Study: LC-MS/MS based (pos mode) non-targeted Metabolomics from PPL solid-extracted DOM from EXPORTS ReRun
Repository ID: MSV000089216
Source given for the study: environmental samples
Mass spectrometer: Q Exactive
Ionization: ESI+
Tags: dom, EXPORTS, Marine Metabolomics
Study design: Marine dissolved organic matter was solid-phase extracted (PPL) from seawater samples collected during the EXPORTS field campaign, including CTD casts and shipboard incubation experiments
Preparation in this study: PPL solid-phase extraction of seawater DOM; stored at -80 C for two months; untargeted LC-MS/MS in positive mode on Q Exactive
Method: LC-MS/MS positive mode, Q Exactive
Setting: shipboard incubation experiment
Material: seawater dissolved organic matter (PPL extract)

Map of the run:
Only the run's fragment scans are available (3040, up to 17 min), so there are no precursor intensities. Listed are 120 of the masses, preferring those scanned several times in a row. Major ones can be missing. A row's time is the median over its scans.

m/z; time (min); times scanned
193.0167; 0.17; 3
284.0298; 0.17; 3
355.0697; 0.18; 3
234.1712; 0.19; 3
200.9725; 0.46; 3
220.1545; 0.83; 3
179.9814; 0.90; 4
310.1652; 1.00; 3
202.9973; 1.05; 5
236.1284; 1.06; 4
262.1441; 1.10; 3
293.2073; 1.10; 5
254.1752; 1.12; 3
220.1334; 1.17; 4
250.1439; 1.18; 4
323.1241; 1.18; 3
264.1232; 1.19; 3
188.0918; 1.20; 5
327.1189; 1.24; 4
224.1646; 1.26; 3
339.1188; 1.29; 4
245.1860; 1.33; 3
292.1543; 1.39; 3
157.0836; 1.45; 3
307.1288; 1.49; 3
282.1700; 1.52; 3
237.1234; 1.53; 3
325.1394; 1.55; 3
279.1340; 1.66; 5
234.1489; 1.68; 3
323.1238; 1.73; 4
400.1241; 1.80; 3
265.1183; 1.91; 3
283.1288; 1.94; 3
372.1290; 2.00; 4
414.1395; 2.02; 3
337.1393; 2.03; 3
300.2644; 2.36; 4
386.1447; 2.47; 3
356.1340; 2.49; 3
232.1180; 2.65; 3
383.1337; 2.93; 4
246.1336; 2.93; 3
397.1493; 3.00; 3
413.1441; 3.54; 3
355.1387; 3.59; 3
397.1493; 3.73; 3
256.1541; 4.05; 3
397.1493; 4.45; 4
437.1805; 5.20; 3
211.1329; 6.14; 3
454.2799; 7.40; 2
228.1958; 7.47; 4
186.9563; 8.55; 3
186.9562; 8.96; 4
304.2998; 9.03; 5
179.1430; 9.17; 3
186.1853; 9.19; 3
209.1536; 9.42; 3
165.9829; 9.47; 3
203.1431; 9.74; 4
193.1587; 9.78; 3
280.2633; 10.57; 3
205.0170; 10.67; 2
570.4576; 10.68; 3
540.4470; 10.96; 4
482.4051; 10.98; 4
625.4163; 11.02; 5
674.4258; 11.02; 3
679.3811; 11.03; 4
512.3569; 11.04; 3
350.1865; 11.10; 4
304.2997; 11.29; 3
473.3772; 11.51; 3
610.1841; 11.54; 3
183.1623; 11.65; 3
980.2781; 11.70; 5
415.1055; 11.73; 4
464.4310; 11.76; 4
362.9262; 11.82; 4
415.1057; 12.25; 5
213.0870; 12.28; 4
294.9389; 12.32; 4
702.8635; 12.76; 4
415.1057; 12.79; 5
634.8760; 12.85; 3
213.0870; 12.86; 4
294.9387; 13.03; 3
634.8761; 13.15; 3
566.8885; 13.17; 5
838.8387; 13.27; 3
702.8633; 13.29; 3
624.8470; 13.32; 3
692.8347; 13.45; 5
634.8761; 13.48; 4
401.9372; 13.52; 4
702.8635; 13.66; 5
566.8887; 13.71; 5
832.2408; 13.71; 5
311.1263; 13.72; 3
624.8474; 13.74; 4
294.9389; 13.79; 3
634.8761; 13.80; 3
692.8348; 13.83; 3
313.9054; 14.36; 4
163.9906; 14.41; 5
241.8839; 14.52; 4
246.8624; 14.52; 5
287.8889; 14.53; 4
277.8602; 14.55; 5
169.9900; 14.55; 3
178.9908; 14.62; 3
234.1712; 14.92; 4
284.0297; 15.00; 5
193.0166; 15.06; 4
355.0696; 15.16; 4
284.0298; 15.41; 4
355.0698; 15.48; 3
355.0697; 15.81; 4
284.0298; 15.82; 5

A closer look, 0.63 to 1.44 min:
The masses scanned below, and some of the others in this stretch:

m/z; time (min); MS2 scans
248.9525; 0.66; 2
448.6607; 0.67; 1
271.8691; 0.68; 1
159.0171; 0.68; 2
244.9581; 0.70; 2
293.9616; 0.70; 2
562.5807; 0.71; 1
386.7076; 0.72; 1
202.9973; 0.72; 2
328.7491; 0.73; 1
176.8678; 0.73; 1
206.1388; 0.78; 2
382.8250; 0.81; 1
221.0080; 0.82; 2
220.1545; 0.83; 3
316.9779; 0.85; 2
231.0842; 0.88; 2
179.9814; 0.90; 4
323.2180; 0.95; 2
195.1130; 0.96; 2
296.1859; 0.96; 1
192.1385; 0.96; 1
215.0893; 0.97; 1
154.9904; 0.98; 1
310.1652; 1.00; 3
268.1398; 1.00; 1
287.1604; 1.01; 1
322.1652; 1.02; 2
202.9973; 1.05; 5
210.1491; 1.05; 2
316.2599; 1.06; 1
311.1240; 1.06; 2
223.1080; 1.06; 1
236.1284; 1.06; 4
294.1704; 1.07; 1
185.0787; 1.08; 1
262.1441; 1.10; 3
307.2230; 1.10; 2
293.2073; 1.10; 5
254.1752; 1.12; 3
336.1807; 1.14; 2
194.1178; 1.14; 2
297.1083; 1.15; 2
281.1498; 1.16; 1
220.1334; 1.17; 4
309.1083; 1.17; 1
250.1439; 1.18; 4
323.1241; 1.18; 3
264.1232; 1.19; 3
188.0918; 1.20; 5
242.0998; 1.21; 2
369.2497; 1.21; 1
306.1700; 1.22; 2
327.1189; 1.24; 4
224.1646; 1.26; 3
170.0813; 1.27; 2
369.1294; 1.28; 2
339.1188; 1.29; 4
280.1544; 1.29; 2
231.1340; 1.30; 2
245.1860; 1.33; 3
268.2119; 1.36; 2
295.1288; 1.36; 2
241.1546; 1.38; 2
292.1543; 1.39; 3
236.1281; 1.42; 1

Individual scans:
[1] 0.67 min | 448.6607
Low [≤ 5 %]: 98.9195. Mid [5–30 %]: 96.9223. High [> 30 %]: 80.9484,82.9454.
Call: Likely inorganic or metal-containing ion. Estimated probability 0.80.

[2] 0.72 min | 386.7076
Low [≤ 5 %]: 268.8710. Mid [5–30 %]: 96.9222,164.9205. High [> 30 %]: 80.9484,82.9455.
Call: Likely inorganic or metal-containing ion. Estimated probability 0.80.

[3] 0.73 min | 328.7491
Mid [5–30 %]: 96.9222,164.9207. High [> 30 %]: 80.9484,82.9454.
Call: Likely inorganic or metal-containing ion. A better scan would help confirm this. Estimated probability 0.78.

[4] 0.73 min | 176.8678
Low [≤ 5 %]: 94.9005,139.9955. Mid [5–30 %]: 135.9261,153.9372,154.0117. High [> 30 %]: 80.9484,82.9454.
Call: Likely inorganic or metal-containing ion. Estimated probability 0.80.

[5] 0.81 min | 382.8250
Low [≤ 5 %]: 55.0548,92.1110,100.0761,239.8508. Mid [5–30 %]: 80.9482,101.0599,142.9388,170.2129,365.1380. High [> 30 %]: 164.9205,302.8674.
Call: Likely inorganic or metal-containing ion. Estimated probability 0.80.

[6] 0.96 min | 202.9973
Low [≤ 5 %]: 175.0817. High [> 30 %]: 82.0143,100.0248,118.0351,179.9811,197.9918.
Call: Probably not a sample metabolite as such: magnesium adduct ion, MgC4H7N2O4S+. Estimated probability 0.50.

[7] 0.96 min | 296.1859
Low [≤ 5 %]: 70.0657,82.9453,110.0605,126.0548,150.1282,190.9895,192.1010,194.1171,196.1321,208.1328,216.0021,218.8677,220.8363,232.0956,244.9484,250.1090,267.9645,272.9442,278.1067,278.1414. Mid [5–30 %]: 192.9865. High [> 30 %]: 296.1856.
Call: Best ion formula, uncertain: C16H26NO4+.

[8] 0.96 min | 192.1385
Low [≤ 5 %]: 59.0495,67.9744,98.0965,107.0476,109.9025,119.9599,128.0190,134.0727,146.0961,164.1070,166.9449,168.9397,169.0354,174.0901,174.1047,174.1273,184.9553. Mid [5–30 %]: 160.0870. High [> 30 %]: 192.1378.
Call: Best ion formula, uncertain: C12H18NO+.

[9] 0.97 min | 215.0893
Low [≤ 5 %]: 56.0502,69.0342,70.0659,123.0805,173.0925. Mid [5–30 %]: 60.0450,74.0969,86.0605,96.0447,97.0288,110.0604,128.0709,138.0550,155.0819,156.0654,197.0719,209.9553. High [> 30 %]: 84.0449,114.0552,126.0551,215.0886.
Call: Fragments with one fitting formula: 173.0925 C7H13N2O3+, 155.0819 C7H11N2O2+, 138.0550 C7H8NO2+, 110.0604 C6H8NO+, 96.0447 C5H6NO+, 86.0605 C4H8NO+, 84.0449 C4H6NO+. Often a marker: 84.0449 (glutamate or glutamine fragment); isomers are possible.

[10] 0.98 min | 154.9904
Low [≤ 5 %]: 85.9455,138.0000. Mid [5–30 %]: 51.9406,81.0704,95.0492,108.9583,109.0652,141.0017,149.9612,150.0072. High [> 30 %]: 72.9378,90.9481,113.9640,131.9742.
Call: Likely inorganic or metal-containing ion. Estimated probability 0.80.

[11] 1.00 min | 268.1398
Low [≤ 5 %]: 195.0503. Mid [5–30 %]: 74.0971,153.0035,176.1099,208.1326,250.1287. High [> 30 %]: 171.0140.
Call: Mass differences fit H2O to 250.1287. Fragments with one fitting formula: 74.0971 C4H12N+.

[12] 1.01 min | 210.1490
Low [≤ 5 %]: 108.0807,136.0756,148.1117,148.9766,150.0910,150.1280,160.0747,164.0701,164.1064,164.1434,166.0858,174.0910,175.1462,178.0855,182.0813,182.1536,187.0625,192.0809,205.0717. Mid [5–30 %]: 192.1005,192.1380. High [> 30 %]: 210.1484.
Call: Best ion formula, uncertain: C12H20NO2+.

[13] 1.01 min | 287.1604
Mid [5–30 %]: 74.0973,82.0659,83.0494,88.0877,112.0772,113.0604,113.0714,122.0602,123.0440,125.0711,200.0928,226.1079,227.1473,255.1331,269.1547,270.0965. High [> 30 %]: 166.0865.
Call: Candidate ion formulas, none certain: C13H23N2O5+ 0.41. Fragments with one fitting formula: 125.0711 C6H9N2O+, 123.0440 C7H7O2+, 122.0602 C7H8NO+, 113.0714 C5H9N2O+, 113.0604 C6H9O2+, 83.0494 C5H7O+.

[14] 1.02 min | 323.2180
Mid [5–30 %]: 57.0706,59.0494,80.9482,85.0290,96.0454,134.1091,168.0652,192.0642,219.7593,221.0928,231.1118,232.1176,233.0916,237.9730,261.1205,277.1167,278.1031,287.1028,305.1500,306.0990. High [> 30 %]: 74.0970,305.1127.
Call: Fragments with one fitting formula: 85.0290 C4H5O2+, 74.0970 C4H12N+, 59.0494 C3H7O+.

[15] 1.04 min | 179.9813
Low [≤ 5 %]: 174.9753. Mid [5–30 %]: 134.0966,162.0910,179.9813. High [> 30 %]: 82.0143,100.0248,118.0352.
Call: Mass differences fit SO3 to 100.0248.

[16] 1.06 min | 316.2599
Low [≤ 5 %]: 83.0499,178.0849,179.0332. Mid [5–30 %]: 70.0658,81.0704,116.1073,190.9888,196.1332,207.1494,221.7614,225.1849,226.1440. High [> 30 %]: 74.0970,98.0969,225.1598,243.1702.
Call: Candidate ion formulas, none certain: C16H34N3O3+ 0.10. Fragments with one fitting formula: 116.1073 C6H14NO+, 98.0969 C6H12N+, 81.0704 C6H9+, 74.0970 C4H12N+.

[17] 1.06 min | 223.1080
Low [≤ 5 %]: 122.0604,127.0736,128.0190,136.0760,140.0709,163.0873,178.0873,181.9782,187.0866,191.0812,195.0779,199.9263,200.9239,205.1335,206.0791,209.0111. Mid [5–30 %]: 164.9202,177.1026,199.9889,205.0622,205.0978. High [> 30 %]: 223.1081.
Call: Best ion formula, uncertain: C11H15N2O3+. Estimated probability 0.80.
Annotated peaks:
122.0604: C7H8NO+ (loss of C4H7NO2)
136.0760: C8H10NO+ (loss of C3H5NO2)
140.0709: C7H10NO2+ (loss of C4H5NO)
163.0873: C9H11N2O+ (loss of C2H4O2)
177.1026: C10H13N2O+ (loss of CH2O2)
178.0873: C10H12NO2+ (loss of CH3NO)
187.0866: C11H11N2O+ (loss of 2 H2O)
191.0812: C10H11N2O2+ (loss of CH4O)
195.0779: C9H11N2O3+ (loss of C2H4)
205.0978: C11H13N2O2+ (loss of H2O)
223.1081: precursor

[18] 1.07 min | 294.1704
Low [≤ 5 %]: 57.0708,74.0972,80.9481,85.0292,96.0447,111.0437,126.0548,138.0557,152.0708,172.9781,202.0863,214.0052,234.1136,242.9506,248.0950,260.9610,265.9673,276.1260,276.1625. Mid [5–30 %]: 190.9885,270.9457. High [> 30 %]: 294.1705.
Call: Fragments with one fitting formula: 152.0708 C8H10NO2+, 138.0557 C7H8NO2+, 126.0548 C6H8NO2+, 96.0447 C5H6NO+.

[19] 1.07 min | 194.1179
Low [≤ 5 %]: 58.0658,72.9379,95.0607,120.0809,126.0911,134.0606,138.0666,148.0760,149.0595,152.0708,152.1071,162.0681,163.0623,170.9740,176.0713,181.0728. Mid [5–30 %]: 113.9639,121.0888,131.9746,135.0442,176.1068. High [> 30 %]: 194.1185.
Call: Best ion formula, uncertain: C11H16NO2+. A better scan would help confirm this. Estimated probability 0.85.
Annotated peaks:
58.0658: C3H8N+ (loss of C8H8O2)
120.0809: C8H10N+ (loss of C3H6O2)
121.0888: C8H11N+•
126.0911: C7H12NO+ (loss of C4H4O)
134.0606: C8H8NO+ (loss of C3H8O)
135.0442: C8H7O2+ (loss of C3H9N)
148.0760: C9H10NO+ (loss of C2H6O)
149.0595: C9H9O2+ (loss of C2H7N)
152.0708: C8H10NO2+ (loss of C3H6)
152.1071: C9H14NO+ (loss of C2H2O)
162.0681: C10H10O2+•
176.1068: C11H14NO+ (loss of H2O)
194.1185: precursor

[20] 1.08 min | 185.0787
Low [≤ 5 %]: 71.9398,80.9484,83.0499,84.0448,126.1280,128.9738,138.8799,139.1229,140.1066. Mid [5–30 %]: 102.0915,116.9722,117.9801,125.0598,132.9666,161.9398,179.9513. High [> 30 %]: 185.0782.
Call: No annotation.

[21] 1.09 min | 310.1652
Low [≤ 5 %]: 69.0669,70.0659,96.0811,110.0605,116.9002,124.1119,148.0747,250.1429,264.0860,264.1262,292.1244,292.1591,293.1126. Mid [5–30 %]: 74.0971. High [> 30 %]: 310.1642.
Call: Best ion formula, uncertain: C16H24NO5+. A better scan would help confirm this.

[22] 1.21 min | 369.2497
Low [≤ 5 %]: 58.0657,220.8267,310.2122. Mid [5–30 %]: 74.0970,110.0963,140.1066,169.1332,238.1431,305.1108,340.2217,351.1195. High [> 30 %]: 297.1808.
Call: Candidate ion formulas, none certain: C18H33N4O4+ 0.15. Fragments with one fitting formula: 110.0963 C7H12N+, 74.0970 C4H12N+.

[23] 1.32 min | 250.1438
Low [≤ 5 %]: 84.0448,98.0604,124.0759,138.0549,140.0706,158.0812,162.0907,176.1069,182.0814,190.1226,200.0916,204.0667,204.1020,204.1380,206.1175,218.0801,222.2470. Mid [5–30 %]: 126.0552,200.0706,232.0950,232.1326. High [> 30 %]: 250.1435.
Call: Ion formula C14H20NO3+; adduct and structure open. Estimated probability 1.00.
Annotated peaks:
84.0448: C4H6NO+ (loss of C10H14O2)
98.0604: C5H8NO+ (loss of C9H12O2)
124.0759: C7H10NO+ (loss of C7H10O2)
126.0552: C6H8NO2+ (loss of C8H12O)
138.0549: C7H8NO2+ (loss of C7H12O)
140.0706: C7H10NO2+ (loss of C7H10O)
158.0812: C7H12NO3+ (loss of C7H8)
176.1069: C11H14NO+ (loss of C3H6O2)
182.0814: C9H12NO3+ (loss of C5H8)
190.1226: C12H16NO+ (loss of C2H4O2)
204.1020: C12H14NO2+ (loss of C2H6O)
204.1380: C13H18NO+ (loss of CH2O2)
206.1175: C12H16NO2+ (loss of C2H4O)
250.1435: precursor

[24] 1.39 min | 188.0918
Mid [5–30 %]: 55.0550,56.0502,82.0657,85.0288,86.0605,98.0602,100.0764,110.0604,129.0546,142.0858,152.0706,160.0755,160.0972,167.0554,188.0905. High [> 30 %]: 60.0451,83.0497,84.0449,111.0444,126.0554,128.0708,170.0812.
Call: Ion formula C8H14NO4+; adduct and structure open. Estimated probability 1.00. Likely class: Organooxygen compounds.
Annotated peaks:
55.0550: C4H7+ (loss of C4H7NO4)
56.0502: C3H6N+ (loss of C5H8O4)
60.0451: C2H6NO+ (loss of C6H8O3)
82.0657: C5H8N+ (loss of C3H6O4)
83.0497: C5H7O+ (loss of C3H7NO3)
84.0449: C4H6NO+ (loss of C4H8O3)
85.0288: C4H5O2+ (loss of C4H9NO2)
86.0605: C4H8NO+ (loss of C4H6O3)
98.0602: C5H8NO+ (loss of C3H6O3)
100.0764: C5H10NO+ (loss of C3H4O3)
110.0604: C6H8NO+ (loss of C2H6O3)
111.0444: C6H7O2+ (loss of C2H7NO2)
126.0554: C6H8NO2+ (loss of C2H6O2)
128.0708: C6H10NO2+ (loss of C2H4O2)
129.0546: C6H9O3+ (loss of C2H5NO)
142.0858: C7H12NO2+ (loss of CH2O2)
152.0706: C8H10NO2+ (loss of 2 H2O)
160.0972: C7H14NO3+ (loss of CO)
170.0812: C8H12NO3+ (loss of H2O)
188.0905: precursor

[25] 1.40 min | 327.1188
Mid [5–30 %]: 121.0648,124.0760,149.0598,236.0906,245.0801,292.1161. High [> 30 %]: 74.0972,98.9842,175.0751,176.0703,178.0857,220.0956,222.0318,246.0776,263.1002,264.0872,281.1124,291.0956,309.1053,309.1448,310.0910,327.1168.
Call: Best ion formula, uncertain: C14H19N2O7+. A better scan would help confirm this. Estimated probability 0.77.
Structure candidates for C14H18N2O7 [M+H]+, most likely first:
Humilixanthin, O=C(O)C1=CC(=CC=NC(CCCO)C(=O)O)CC(C(=O)O)N1: 21%
other: 79%
Annotated peaks:
74.0972: C4H12N+
121.0648: C8H9O+
124.0760: C7H10NO+
149.0598: C9H9O2+ (loss of C5H10N2O5)
175.0751: C11H11O2+ (loss of C3H8N2O5)
176.0703: C10H10NO2+ (loss of C4H9NO5)
246.0776: C13H12NO4+
264.0872: C13H14NO5+ (loss of CH5NO2)
327.1168: precursor

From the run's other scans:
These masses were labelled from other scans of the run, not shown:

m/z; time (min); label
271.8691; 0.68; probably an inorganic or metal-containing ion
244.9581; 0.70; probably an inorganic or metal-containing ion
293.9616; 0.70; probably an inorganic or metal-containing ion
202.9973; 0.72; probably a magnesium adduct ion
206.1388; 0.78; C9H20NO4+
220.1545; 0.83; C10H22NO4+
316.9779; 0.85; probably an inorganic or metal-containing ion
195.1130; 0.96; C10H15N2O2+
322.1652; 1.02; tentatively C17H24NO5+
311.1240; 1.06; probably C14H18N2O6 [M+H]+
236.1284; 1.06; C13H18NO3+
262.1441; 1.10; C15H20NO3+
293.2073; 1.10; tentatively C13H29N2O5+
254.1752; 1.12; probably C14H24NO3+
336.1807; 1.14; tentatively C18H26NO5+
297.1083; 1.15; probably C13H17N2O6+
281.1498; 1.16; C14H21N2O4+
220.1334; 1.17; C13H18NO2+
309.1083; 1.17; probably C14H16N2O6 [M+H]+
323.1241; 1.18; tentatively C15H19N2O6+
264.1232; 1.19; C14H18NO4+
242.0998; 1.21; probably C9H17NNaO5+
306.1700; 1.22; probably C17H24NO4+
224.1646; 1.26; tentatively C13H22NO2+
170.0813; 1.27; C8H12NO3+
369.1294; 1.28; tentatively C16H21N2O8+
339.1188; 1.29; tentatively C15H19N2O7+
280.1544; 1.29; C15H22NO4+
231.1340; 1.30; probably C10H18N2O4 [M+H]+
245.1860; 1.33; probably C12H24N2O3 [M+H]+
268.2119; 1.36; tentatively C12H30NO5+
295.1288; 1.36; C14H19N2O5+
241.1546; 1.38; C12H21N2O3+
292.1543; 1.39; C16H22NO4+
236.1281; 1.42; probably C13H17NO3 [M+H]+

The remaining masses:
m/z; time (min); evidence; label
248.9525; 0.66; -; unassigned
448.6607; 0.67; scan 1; probably an inorganic or metal-containing ion
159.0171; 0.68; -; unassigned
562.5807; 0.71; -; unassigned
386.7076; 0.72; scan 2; probably an inorganic or metal-containing ion
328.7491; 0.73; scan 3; probably an inorganic or metal-containing ion
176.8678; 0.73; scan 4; probably an inorganic or metal-containing ion
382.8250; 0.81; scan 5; probably an inorganic or metal-containing ion
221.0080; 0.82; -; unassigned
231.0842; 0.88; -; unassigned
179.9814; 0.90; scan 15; unassigned
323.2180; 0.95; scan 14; unassigned
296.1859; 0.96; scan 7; tentatively C16H26NO4+
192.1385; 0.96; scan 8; tentatively C12H18NO+
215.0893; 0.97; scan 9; unassigned
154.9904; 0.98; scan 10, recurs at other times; probably an inorganic or metal-containing ion (perhaps background, or a peak's tail)
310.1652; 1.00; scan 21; tentatively C16H24NO5+
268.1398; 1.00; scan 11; unassigned
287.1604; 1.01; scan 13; unassigned
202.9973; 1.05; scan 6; probably a magnesium adduct ion
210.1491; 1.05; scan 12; tentatively C12H20NO2+
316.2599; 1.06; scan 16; unassigned
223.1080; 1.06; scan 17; tentatively C11H15N2O3+
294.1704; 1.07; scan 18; unassigned
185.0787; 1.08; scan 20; unassigned
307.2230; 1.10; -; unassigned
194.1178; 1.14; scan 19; tentatively C11H16NO2+
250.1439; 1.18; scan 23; C14H20NO3+
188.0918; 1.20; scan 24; C8H14NO4+
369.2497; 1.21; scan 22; unassigned
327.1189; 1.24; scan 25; tentatively C14H19N2O7+